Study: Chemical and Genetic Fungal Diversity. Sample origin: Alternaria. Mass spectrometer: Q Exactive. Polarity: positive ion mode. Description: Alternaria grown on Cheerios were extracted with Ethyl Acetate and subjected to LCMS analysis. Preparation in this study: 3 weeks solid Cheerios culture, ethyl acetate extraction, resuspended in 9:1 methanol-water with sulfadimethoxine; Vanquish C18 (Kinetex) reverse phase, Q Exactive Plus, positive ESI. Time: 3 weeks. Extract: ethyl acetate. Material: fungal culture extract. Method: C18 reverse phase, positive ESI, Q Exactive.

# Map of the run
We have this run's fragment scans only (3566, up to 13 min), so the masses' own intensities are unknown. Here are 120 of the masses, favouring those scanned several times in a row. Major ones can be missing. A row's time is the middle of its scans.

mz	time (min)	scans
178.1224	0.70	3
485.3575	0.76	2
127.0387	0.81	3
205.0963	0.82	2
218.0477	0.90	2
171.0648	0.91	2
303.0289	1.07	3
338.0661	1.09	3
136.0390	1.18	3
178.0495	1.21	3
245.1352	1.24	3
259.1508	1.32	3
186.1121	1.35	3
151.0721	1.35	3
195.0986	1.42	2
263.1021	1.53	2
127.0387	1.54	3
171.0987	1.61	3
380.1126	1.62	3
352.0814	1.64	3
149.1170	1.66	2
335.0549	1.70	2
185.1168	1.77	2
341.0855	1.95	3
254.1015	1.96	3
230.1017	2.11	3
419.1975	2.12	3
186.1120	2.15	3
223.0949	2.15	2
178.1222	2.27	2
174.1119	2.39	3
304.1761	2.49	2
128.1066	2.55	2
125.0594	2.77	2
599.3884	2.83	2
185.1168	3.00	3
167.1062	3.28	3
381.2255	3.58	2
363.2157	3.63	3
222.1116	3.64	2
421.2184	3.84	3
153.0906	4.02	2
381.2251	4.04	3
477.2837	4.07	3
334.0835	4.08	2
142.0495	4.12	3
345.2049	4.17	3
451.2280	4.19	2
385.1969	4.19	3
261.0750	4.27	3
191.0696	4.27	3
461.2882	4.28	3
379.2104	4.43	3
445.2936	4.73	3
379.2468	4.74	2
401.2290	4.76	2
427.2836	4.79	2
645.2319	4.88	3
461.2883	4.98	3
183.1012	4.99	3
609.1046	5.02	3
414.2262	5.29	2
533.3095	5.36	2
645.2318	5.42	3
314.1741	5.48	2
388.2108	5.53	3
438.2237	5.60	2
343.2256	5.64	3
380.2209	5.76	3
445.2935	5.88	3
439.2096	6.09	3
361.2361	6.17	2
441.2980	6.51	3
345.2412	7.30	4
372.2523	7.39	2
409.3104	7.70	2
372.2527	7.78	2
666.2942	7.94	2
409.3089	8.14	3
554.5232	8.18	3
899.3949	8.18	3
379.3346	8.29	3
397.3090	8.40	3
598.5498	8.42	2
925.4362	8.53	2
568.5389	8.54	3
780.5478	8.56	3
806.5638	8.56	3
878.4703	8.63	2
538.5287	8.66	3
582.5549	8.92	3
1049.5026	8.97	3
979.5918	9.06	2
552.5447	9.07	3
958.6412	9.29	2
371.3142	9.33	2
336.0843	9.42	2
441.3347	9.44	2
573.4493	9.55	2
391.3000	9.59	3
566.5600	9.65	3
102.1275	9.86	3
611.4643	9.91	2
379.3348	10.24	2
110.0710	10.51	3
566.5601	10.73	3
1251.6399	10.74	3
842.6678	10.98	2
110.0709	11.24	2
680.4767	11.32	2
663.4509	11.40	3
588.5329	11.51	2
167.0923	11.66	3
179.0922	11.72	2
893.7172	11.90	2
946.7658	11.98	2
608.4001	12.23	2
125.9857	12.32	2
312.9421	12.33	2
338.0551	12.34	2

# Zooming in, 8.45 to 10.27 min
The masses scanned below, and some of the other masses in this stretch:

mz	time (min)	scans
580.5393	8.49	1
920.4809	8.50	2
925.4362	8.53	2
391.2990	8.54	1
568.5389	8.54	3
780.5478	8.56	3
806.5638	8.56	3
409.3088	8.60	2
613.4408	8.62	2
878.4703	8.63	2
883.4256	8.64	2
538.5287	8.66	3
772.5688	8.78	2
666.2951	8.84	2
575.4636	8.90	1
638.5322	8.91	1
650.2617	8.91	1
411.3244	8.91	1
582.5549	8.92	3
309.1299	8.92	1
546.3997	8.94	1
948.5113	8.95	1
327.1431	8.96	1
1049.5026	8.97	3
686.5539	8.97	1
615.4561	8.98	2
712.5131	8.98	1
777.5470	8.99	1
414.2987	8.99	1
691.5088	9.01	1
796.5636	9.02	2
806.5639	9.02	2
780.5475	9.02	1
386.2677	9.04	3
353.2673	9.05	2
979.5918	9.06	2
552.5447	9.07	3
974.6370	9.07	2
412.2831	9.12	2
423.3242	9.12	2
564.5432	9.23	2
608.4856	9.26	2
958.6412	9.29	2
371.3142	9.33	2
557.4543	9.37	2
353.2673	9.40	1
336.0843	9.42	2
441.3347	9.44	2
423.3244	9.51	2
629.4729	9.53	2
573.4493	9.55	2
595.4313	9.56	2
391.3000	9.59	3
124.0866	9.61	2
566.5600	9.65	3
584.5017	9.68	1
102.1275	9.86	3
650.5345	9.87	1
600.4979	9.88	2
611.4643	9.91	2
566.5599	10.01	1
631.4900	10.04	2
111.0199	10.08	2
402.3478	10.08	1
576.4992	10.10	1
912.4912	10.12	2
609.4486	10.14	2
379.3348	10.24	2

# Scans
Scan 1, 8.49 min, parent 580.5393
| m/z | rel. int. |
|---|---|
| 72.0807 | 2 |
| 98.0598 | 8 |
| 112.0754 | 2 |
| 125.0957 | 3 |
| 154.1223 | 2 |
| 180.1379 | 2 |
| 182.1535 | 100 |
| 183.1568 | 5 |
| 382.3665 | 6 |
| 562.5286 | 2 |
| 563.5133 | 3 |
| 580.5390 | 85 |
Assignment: Best formula C35H69N3O3 as [M+H]+; not identified further.
Peaks: 580.5390 precursor; 382.3665 C24H48NO2+ (C11H22N2O lost); 182.1535 C11H20NO+; 98.0598 C5H8NO+

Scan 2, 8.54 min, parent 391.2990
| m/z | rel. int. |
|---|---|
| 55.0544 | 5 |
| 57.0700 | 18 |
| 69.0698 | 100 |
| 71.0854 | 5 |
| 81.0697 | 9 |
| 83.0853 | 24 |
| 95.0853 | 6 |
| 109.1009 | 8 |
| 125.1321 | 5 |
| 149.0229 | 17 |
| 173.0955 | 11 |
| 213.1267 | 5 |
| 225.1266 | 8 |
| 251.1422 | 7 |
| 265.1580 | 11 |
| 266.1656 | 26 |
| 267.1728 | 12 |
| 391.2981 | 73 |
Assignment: Level 4: C28H39O+.
Peaks: 391.2981 precursor; 267.1728 C19H23O+ (C9H16 lost); 266.1656 C19H22O+•; 265.1580 C19H21O+ (C9H18 lost); 251.1422 C18H19O+ (C10H20 lost); 225.1266 C16H17O+ (C12H22 lost); 213.1267 C15H17O+ (C13H22 lost); 173.0955 C12H13O+; 125.1321 C9H17+; 109.1009 C8H13+; 95.0853 C7H11+; 83.0853 C6H11+; 81.0697 C6H9+; 71.0854 C5H11+; 69.0698 C5H9+; 57.0700 C4H9+; 55.0544 C4H7+

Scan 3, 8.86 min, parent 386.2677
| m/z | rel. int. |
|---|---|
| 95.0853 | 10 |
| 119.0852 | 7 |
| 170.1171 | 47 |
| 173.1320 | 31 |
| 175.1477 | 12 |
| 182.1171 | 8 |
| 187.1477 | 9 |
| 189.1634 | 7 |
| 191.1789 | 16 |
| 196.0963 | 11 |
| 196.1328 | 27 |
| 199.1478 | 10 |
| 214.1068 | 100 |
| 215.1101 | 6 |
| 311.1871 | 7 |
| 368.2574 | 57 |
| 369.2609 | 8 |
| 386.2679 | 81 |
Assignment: Ion C24H36NO3+, likely [M+H]+ of C24H35NO3; structure open. Estimated probability 0.91.
Peaks: 386.2679 precursor; 368.2574 C24H34NO2+ (H2O lost); 199.1478 C15H19+ (C9H17NO3 lost); 196.1328 C11H18NO2+ (C13H18O lost); 196.0963 C10H14NO3+ (C14H22 lost); 191.1789 C14H23+ (C10H13NO3 lost); 189.1634 C14H21+ (C10H15NO3 lost); 187.1477 C14H19+ (C10H17NO3 lost); 182.1171 C10H16NO2+; 175.1477 C13H19+; 173.1320 C13H17+; 170.1171 C9H16NO2+; 119.0852 C9H11+; 95.0853 C7H11+

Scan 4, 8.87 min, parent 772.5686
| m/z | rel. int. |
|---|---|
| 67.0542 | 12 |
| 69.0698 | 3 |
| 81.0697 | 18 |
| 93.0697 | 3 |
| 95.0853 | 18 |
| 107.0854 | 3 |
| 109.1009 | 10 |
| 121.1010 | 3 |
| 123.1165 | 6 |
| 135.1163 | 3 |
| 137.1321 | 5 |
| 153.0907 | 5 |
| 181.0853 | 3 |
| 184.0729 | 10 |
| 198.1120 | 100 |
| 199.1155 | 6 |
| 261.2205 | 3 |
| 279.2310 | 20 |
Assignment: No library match. No confident formula. Low-mass fragments fit 153.0907 C9H13O2+, 123.1165 C9H15+, 109.1009 C8H13+, 95.0853 C7H11+, 81.0697 C6H9+, 67.0542 C5H7+.

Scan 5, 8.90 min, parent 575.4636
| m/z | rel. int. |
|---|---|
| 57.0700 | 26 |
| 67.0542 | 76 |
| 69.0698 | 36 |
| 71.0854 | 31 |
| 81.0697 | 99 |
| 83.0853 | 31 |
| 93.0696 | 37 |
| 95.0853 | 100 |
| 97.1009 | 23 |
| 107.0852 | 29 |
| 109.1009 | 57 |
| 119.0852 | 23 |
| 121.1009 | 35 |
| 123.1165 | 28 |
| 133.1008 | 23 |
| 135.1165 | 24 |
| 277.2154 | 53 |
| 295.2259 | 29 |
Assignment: Ion formula probably C36H63O5+.
Peaks: 295.2259 C18H31O3+; 277.2154 C18H29O2+; 135.1165 C10H15+; 133.1008 C10H13+; 123.1165 C9H15+; 119.0852 C9H11+; 109.1009 C8H13+; 107.0852 C8H11+; 97.1009 C7H13+; 95.0853 C7H11+; 93.0696 C7H9+; 83.0853 C6H11+; 81.0697 C6H9+; 71.0854 C5H11+; 69.0698 C5H9+; 67.0542 C5H7+; 57.0700 C4H9+

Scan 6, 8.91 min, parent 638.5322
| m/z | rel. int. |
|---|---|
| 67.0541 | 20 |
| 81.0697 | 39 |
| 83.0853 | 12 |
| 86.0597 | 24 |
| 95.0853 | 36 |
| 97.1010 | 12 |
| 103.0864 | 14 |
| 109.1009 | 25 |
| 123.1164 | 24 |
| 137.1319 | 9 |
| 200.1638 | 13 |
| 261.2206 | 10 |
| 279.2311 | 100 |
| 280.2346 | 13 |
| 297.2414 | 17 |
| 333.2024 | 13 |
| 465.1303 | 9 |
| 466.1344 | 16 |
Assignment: Ion formula probably C38H72NO6+. This scan alone may not settle the call. Estimated probability 0.69.
Peaks: 297.2414 C18H33O3+; 279.2311 C18H31O2+; 261.2206 C18H29O+; 200.1638 C11H22NO2+; 137.1319 C10H17+; 123.1164 C9H15+; 109.1009 C8H13+; 97.1010 C7H13+; 95.0853 C7H11+; 86.0597 C4H8NO+; 83.0853 C6H11+; 81.0697 C6H9+; 67.0541 C5H7+
Structure candidates, most likely first: CCCCCCCCCCCCCCCCCC(=O)OCC1(CC)COC2(CC(C)(CC)N(OC(C)=O)C(C)(CC)C2C)OC1 as [M+H]+ (24%); CCCCCCCCCCCCC(O)C1CCC(C2CC(CCCCCCCCCCCCC3=CC(C)OC3=O)OCO2)O1 as [M+NH4]+ (3%); other (73%)

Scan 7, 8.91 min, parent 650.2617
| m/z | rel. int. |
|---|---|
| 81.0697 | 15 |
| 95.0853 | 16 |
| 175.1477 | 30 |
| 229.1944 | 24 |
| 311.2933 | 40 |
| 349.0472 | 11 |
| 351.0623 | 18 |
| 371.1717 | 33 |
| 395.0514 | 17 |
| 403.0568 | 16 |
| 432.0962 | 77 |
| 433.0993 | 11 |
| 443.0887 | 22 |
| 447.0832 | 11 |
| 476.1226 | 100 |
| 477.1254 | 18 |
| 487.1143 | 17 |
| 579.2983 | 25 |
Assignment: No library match. No confident formula. Low-mass fragments fit 95.0853 C7H11+, 81.0697 C6H9+.

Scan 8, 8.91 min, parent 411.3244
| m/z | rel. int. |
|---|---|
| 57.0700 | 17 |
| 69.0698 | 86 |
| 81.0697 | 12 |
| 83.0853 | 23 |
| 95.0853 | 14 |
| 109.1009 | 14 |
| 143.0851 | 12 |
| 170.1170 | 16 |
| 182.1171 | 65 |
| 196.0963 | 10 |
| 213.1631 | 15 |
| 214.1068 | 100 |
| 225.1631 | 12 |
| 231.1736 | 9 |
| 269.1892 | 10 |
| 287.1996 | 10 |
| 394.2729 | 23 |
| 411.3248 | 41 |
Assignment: Composition C28H43O2+; not identified further. This scan alone may not settle the call. Estimated probability 0.92.
Peaks: 411.3248 precursor; 287.1996 C19H27O2+ (C9H16 lost); 269.1892 C19H25O+ (C9H18O lost); 231.1736 C16H23O+ (C12H20O lost); 225.1631 C17H21+ (C11H22O2 lost); 213.1631 C16H21+ (C12H22O2 lost); 143.0851 C11H11+; 109.1009 C8H13+; 95.0853 C7H11+; 83.0853 C6H11+; 81.0697 C6H9+; 69.0698 C5H9+; 57.0700 C4H9+

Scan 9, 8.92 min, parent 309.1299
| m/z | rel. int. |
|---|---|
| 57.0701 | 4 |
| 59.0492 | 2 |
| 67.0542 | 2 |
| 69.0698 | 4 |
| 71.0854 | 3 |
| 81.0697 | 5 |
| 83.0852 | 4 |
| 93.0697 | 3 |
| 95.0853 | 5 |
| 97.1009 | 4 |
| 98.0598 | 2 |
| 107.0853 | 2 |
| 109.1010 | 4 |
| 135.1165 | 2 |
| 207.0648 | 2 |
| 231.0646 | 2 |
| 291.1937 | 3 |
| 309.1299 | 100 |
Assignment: Ion C14H22NaO6+, likely [M+Na]+ of C14H22O6; structure open. Estimated probability 0.74.
Peaks: 309.1299 precursor; 207.0648 C11H11O4+; 135.1165 C10H15+ (C4H7NaO6 lost); 109.1010 C8H13+; 107.0853 C8H11+; 97.1009 C7H13+; 95.0853 C7H11+; 93.0697 C7H9+; 83.0852 C6H11+; 81.0697 C6H9+; 71.0854 C5H11+; 69.0698 C5H9+; 67.0542 C5H7+; 59.0492 C3H7O+; 57.0701 C4H9+

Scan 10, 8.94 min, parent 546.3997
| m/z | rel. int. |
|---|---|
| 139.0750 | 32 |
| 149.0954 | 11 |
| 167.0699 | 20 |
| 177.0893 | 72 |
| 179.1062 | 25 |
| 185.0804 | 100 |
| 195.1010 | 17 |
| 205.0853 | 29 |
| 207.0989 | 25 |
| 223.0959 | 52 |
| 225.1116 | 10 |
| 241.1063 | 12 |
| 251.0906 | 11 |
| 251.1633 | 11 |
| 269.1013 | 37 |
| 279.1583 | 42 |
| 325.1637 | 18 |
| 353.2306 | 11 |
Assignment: Ion formula probably C29H56NO8+. Estimated probability 0.56.
Peaks: 279.1583 C16H23O4+; 269.1013 C13H17O6+; 251.1633 C15H23O3+; 251.0906 C13H15O5+; 241.1063 C12H17O5+; 225.1116 C12H17O4+; 223.0959 C12H15O4+; 205.0853 C12H13O3+; 195.1010 C11H15O3+; 185.0804 C9H13O4+; 179.1062 C11H15O2+; 167.0699 C9H11O3+; 149.0954 C10H13O+; 139.0750 C8H11O2+

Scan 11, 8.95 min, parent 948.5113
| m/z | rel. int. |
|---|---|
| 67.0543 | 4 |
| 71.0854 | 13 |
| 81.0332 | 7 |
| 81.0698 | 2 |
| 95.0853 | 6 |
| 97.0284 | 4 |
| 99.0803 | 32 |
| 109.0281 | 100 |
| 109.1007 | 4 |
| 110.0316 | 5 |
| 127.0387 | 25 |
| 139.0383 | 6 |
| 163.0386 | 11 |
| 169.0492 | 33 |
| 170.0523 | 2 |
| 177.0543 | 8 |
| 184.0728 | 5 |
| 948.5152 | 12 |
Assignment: Ion formula probably C46H78NO19+. Estimated probability 0.60.
Peaks: 948.5152 precursor; 177.0543 C10H9O3+; 169.0492 C8H9O4+; 163.0386 C9H7O3+; 139.0383 C7H7O3+; 127.0387 C6H7O3+; 109.1007 C8H13+; 109.0281 C6H5O2+; 99.0803 C6H11O+; 97.0284 C5H5O2+; 95.0853 C7H11+; 81.0332 C5H5O+; 71.0854 C5H11+; 67.0543 C5H7+

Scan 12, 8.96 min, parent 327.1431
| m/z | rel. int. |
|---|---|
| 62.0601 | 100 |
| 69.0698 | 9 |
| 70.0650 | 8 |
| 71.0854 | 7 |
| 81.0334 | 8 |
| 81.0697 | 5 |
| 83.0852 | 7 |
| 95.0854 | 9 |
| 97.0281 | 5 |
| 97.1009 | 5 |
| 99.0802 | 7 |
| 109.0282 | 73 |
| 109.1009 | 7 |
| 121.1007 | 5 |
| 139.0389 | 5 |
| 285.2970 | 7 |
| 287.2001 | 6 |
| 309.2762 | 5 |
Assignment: Composition C16H23O7+; not identified further. Much of the strong signal is not assigned to this ion.

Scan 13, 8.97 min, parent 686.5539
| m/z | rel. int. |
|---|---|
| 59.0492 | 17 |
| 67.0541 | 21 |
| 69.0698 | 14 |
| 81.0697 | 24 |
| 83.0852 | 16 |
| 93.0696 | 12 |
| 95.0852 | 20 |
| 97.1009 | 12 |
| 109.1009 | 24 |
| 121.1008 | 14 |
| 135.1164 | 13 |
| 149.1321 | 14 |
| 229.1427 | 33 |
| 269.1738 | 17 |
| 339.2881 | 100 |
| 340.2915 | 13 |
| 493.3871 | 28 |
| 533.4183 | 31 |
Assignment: Ion formula probably C39H76NO8+.
Peaks: 339.2881 C21H39O3+; 269.1738 C15H25O4+; 229.1427 C12H21O4+; 149.1321 C11H17+; 135.1164 C10H15+; 109.1009 C8H13+; 97.1009 C7H13+; 95.0852 C7H11+; 93.0696 C7H9+; 83.0852 C6H11+; 81.0697 C6H9+; 69.0698 C5H9+; 67.0541 C5H7+; 59.0492 C3H7O+

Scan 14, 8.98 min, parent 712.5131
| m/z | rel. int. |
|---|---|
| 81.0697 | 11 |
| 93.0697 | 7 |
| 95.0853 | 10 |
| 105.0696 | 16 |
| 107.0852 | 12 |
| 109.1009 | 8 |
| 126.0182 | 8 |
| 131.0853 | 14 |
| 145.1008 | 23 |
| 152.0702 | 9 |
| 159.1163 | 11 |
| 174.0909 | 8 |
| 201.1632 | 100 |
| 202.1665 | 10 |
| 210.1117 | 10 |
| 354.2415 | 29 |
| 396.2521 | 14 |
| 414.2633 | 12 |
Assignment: Ion formula probably C43H70NO7+. Estimated probability 0.63.
Peaks: 414.2633 C25H36NO4+; 396.2521 C25H34NO3+; 354.2415 C23H32NO2+; 210.1117 C11H16NO3+; 201.1632 C15H21+; 174.0909 C11H12NO+; 159.1163 C12H15+; 152.0702 C8H10NO2+; 145.1008 C11H13+; 131.0853 C10H11+; 109.1009 C8H13+; 107.0852 C8H11+; 105.0696 C8H9+; 95.0853 C7H11+; 93.0697 C7H9+; 81.0697 C6H9+

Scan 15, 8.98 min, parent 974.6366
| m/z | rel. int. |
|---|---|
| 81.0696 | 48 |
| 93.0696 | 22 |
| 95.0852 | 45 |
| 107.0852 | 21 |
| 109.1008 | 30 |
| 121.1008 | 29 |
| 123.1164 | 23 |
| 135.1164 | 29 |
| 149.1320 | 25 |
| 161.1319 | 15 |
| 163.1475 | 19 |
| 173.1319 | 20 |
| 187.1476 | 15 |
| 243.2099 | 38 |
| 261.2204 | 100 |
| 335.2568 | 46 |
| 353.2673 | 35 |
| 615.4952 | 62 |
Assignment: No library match. No confident formula. Low-mass fragments fit 173.1319 C13H17+, 163.1475 C12H19+, 161.1319 C12H17+, 149.1320 C11H17+, 135.1164 C10H15+, 123.1164 C9H15+, 109.1008 C8H13+, 107.0852 C8H11+, 95.0852 C7H11+, 93.0696 C7H9+, 81.0696 C6H9+.

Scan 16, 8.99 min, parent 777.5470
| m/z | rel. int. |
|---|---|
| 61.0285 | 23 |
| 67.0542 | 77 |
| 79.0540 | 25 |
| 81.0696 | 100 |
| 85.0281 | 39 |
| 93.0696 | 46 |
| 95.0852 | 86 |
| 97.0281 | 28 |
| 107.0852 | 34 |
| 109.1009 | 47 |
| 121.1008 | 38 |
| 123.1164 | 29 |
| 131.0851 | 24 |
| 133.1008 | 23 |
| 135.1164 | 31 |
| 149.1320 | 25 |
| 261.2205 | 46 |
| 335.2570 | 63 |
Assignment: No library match. No confident formula. Low-mass fragments fit 149.1320 C11H17+, 135.1164 C10H15+, 133.1008 C10H13+, 131.0851 C10H11+, 123.1164 C9H15+, 109.1009 C8H13+, 107.0852 C8H11+, 97.0281 C5H5O2+, 95.0852 C7H11+, 93.0696 C7H9+, 85.0281 C4H5O2+, 81.0696 C6H9+, 79.0540 C6H7+, 67.0542 C5H7+, 61.0285 C2H5O2+.

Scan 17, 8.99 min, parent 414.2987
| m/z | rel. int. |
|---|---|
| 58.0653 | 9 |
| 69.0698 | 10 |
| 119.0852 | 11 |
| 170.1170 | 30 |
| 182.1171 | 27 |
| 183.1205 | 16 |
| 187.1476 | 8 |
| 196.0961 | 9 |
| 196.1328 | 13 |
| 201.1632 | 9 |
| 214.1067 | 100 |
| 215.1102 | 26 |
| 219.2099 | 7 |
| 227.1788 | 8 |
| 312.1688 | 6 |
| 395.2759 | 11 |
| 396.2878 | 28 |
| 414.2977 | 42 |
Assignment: Ion C26H40NO3+, likely [M+H]+ of C26H39NO3; structure open.

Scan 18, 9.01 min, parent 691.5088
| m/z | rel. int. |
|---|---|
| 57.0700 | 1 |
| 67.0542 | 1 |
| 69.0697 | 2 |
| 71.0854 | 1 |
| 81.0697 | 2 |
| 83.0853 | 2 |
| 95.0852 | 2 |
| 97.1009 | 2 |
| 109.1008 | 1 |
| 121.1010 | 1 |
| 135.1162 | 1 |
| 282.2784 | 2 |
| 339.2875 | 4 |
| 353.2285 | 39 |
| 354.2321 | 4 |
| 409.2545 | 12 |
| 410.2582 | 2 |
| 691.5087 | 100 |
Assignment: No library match. Ranked ion formulas (unconfirmed): C36H71N2O10+, score 0.35; C39H72NaO8+, score 0.18. Low-mass fragments fit 95.0852 C7H11+, 83.0853 C6H11+, 81.0697 C6H9+, 69.0697 C5H9+.

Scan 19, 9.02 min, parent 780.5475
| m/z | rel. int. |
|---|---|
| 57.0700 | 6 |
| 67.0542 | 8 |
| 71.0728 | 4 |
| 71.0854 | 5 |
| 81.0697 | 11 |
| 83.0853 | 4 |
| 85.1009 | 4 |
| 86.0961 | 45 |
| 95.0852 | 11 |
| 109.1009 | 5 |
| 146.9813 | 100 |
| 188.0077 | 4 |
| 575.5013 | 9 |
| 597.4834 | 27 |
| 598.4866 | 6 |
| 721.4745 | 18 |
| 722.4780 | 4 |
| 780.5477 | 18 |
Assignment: Ion C42H80NNaO8P+, likely [M+Na]+ of C42H80NO8P; structure open. Estimated probability 0.89.
Peaks: 780.5477 precursor; 721.4745 C39H71NaO8P+ (C3H9N lost); 188.0077 C4H8NNaO4P+; 146.9813 C2H5NaO4P+; 109.1009 C8H13+; 95.0852 C7H11+; 86.0961 C5H12N+; 83.0853 C6H11+; 81.0697 C6H9+; 71.0854 C5H11+; 67.0542 C5H7+; 57.0700 C4H9+

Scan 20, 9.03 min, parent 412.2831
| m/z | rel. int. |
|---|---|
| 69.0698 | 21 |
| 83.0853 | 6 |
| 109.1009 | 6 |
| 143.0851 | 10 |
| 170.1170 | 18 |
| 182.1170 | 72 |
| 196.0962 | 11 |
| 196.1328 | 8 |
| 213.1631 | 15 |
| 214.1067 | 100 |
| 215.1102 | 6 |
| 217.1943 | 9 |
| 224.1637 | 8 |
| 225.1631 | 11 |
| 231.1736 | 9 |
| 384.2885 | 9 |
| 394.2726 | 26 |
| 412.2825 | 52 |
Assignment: Composition C26H38NO3+; not identified further. Estimated probability 0.99.
Peaks: 412.2825 precursor; 394.2726 C26H36NO2+ (H2O lost); 384.2885 C25H38NO2+ (CO lost); 231.1736 C16H23O+ (C10H15NO2 lost); 225.1631 C17H21+ (C9H17NO3 lost); 224.1637 C13H22NO2+ (C13H16O lost); 217.1943 C16H25+ (C10H13NO3 lost); 213.1631 C16H21+ (C10H17NO3 lost); 196.1328 C11H18NO2+; 196.0962 C10H14NO3+; 182.1170 C10H16NO2+; 170.1170 C9H16NO2+; 143.0851 C11H11+; 109.1009 C8H13+; 83.0853 C6H11+; 69.0698 C5H9+

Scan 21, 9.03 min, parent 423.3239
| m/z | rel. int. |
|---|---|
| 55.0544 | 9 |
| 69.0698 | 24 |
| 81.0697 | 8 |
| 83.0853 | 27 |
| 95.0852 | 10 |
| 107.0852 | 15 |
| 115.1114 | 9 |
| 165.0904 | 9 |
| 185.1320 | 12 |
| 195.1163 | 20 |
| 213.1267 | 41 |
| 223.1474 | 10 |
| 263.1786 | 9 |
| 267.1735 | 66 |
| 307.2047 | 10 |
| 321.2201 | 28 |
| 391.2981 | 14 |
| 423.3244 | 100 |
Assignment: Ion formula probably C29H43O2+. Estimated probability 0.64.
Peaks: 423.3244 precursor; 391.2981 C28H39O+ (CH4O lost); 321.2201 C23H29O+ (C6H14O lost); 307.2047 C22H27O+ (C7H16O lost); 267.1735 C19H23O+ (C10H20O lost); 263.1786 C20H23+ (C9H20O2 lost); 223.1474 C17H19+; 213.1267 C15H17O+; 195.1163 C15H15+; 185.1320 C14H17+; 165.0904 C10H13O2+; 115.1114 C7H15O+; 107.0852 C8H11+; 95.0852 C7H11+; 83.0853 C6H11+; 81.0697 C6H9+; 69.0698 C5H9+; 55.0544 C4H7+

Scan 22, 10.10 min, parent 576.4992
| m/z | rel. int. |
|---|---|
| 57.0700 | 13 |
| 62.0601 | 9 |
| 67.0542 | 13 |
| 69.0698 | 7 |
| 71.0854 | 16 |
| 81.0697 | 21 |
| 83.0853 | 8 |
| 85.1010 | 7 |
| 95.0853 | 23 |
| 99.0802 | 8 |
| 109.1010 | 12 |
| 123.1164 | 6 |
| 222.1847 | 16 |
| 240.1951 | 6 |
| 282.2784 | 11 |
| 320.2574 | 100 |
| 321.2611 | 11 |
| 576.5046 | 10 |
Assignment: Formula only (level 4): C34H62FN5O, [M+H]+.
Peaks: 576.5046 precursor; 320.2574 C18H32N4O+•; 282.2784 C18H36NO+; 222.1847 C14H24NO+; 123.1164 C9H15+; 109.1010 C8H13+; 99.0802 C6H11O+; 95.0853 C7H11+; 85.1010 C6H13+; 83.0853 C6H11+; 81.0697 C6H9+; 71.0854 C5H11+; 69.0698 C5H9+; 67.0542 C5H7+; 62.0601 C2H8NO+; 57.0700 C4H9+

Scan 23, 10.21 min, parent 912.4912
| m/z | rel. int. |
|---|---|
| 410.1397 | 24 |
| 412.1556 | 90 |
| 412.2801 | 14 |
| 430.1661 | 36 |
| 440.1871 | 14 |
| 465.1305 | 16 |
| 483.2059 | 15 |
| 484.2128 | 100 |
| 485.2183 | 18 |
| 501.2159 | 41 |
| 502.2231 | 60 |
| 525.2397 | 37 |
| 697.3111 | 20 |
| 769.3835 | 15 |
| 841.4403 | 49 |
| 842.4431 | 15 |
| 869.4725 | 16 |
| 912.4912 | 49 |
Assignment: Ion formula probably C46H74NO17+. This ion alone may not settle the call. Estimated probability 0.62.
Peaks: 912.4912 precursor; 869.4725 C44H71NO16+•; 841.4403 C42H67NO16+•; 769.3835 C38H59NO15+•; 697.3111 C30H51NO17+•; 525.2397 C22H39NO13+•; 501.2159 C20H37O14+; 483.2059 C20H35O13+; 465.1305 C29H21O6+; 412.2801 C23H40O6+•; 410.1397 C16H26O12+•

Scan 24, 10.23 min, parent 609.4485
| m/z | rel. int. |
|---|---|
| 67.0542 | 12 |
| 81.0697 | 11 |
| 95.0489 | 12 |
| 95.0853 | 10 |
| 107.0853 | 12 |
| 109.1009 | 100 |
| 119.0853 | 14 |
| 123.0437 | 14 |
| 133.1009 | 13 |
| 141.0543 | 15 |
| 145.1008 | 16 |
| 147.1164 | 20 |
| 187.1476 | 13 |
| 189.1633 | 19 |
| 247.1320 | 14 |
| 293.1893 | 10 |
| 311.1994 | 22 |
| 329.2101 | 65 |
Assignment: Ion C39H61O5+, likely [M+H]+ of C39H60O5; structure open. This scan alone may not settle the call. Estimated probability 0.75.
Peaks: 329.2101 C21H29O3+; 311.1994 C21H27O2+; 293.1893 C21H25O+; 247.1320 C15H19O3+; 189.1633 C14H21+; 187.1476 C14H19+; 147.1164 C11H15+; 145.1008 C11H13+; 141.0543 C7H9O3+; 133.1009 C10H13+; 123.0437 C7H7O2+; 119.0853 C9H11+; 109.1009 C8H13+; 107.0853 C8H11+; 95.0853 C7H11+; 95.0489 C6H7O+; 81.0697 C6H9+; 67.0542 C5H7+

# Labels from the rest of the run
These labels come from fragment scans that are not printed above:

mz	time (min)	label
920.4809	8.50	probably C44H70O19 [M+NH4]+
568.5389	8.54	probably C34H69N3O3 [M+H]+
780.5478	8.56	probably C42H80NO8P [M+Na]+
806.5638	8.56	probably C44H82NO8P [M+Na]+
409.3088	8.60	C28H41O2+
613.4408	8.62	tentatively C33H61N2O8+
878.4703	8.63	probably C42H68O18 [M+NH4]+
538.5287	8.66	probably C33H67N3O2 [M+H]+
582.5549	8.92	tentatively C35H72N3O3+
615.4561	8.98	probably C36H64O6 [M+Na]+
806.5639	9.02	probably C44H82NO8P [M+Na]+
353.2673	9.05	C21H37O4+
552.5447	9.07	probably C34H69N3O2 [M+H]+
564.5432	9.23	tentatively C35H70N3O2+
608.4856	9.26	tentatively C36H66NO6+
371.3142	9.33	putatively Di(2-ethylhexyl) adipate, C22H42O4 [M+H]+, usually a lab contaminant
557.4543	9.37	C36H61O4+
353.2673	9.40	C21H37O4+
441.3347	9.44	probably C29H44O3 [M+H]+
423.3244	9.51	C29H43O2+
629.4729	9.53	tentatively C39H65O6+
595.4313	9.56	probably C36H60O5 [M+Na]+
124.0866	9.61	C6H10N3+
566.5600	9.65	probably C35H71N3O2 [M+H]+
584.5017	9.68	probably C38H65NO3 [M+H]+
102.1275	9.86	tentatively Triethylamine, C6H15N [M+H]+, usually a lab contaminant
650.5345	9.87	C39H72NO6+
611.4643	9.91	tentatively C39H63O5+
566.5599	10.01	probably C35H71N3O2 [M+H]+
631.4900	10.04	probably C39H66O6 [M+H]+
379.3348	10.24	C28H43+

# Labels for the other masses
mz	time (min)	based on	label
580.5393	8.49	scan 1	probably C35H69N3O3 [M+H]+
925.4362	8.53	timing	probably [M+Na]+ of the molecule that gives 920.4809 (C44H70O19)
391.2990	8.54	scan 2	C28H39O+
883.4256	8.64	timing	probably [M+Na]+ of the molecule that gives 878.4703 (C42H68O18)
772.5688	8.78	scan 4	unlabelled
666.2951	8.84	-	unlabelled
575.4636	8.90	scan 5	tentatively C36H63O5+
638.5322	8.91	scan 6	tentatively C38H72NO6+
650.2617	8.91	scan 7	unlabelled
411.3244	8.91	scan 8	probably C28H43O2+
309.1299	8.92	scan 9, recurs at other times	probably C14H22O6 [M+Na]+ (perhaps background, or a peak's tail)
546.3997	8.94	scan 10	tentatively C29H56NO8+
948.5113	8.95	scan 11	tentatively C46H78NO19+
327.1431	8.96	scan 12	probably C16H23O7+ (the spectrum may be mixed)
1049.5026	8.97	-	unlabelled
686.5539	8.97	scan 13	tentatively C39H76NO8+
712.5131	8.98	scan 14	tentatively C43H70NO7+
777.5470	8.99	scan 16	unlabelled
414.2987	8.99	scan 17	probably C26H39NO3 [M+H]+
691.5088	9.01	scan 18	unlabelled
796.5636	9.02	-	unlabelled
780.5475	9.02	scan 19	probably C42H80NO8P [M+Na]+
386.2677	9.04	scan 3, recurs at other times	probably C24H35NO3 [M+H]+ (perhaps background, or a peak's tail)
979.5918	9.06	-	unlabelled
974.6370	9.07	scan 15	unlabelled
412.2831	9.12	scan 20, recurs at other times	C26H38NO3+ (perhaps background, or a peak's tail)
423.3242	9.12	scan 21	tentatively C29H43O2+
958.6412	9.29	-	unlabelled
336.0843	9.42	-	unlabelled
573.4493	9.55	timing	probably [M+H]+ of the molecule that gives 595.4313 (C36H60O5)
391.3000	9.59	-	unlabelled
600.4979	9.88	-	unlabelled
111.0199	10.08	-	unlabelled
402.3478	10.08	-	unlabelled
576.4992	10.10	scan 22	probably C34H62FN5O [M+H]+
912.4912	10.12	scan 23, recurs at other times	tentatively C46H74NO17+ (perhaps background, or a peak's tail)
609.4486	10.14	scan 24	probably C39H60O5 [M+H]+

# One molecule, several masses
- At 8.50 min, 2 masses probably come from one molecule, C44H70O19: 920.4809 [M+NH4]+ and 925.4362 [M+Na]+.
- At 8.63 min, 2 masses probably come from one molecule, C42H68O18: 878.4703 [M+NH4]+ and 883.4256 [M+Na]+.
- At 9.56 min, 2 masses probably come from one molecule, C36H60O5: 595.4313 [M+Na]+ and 573.4493 [M+H]+.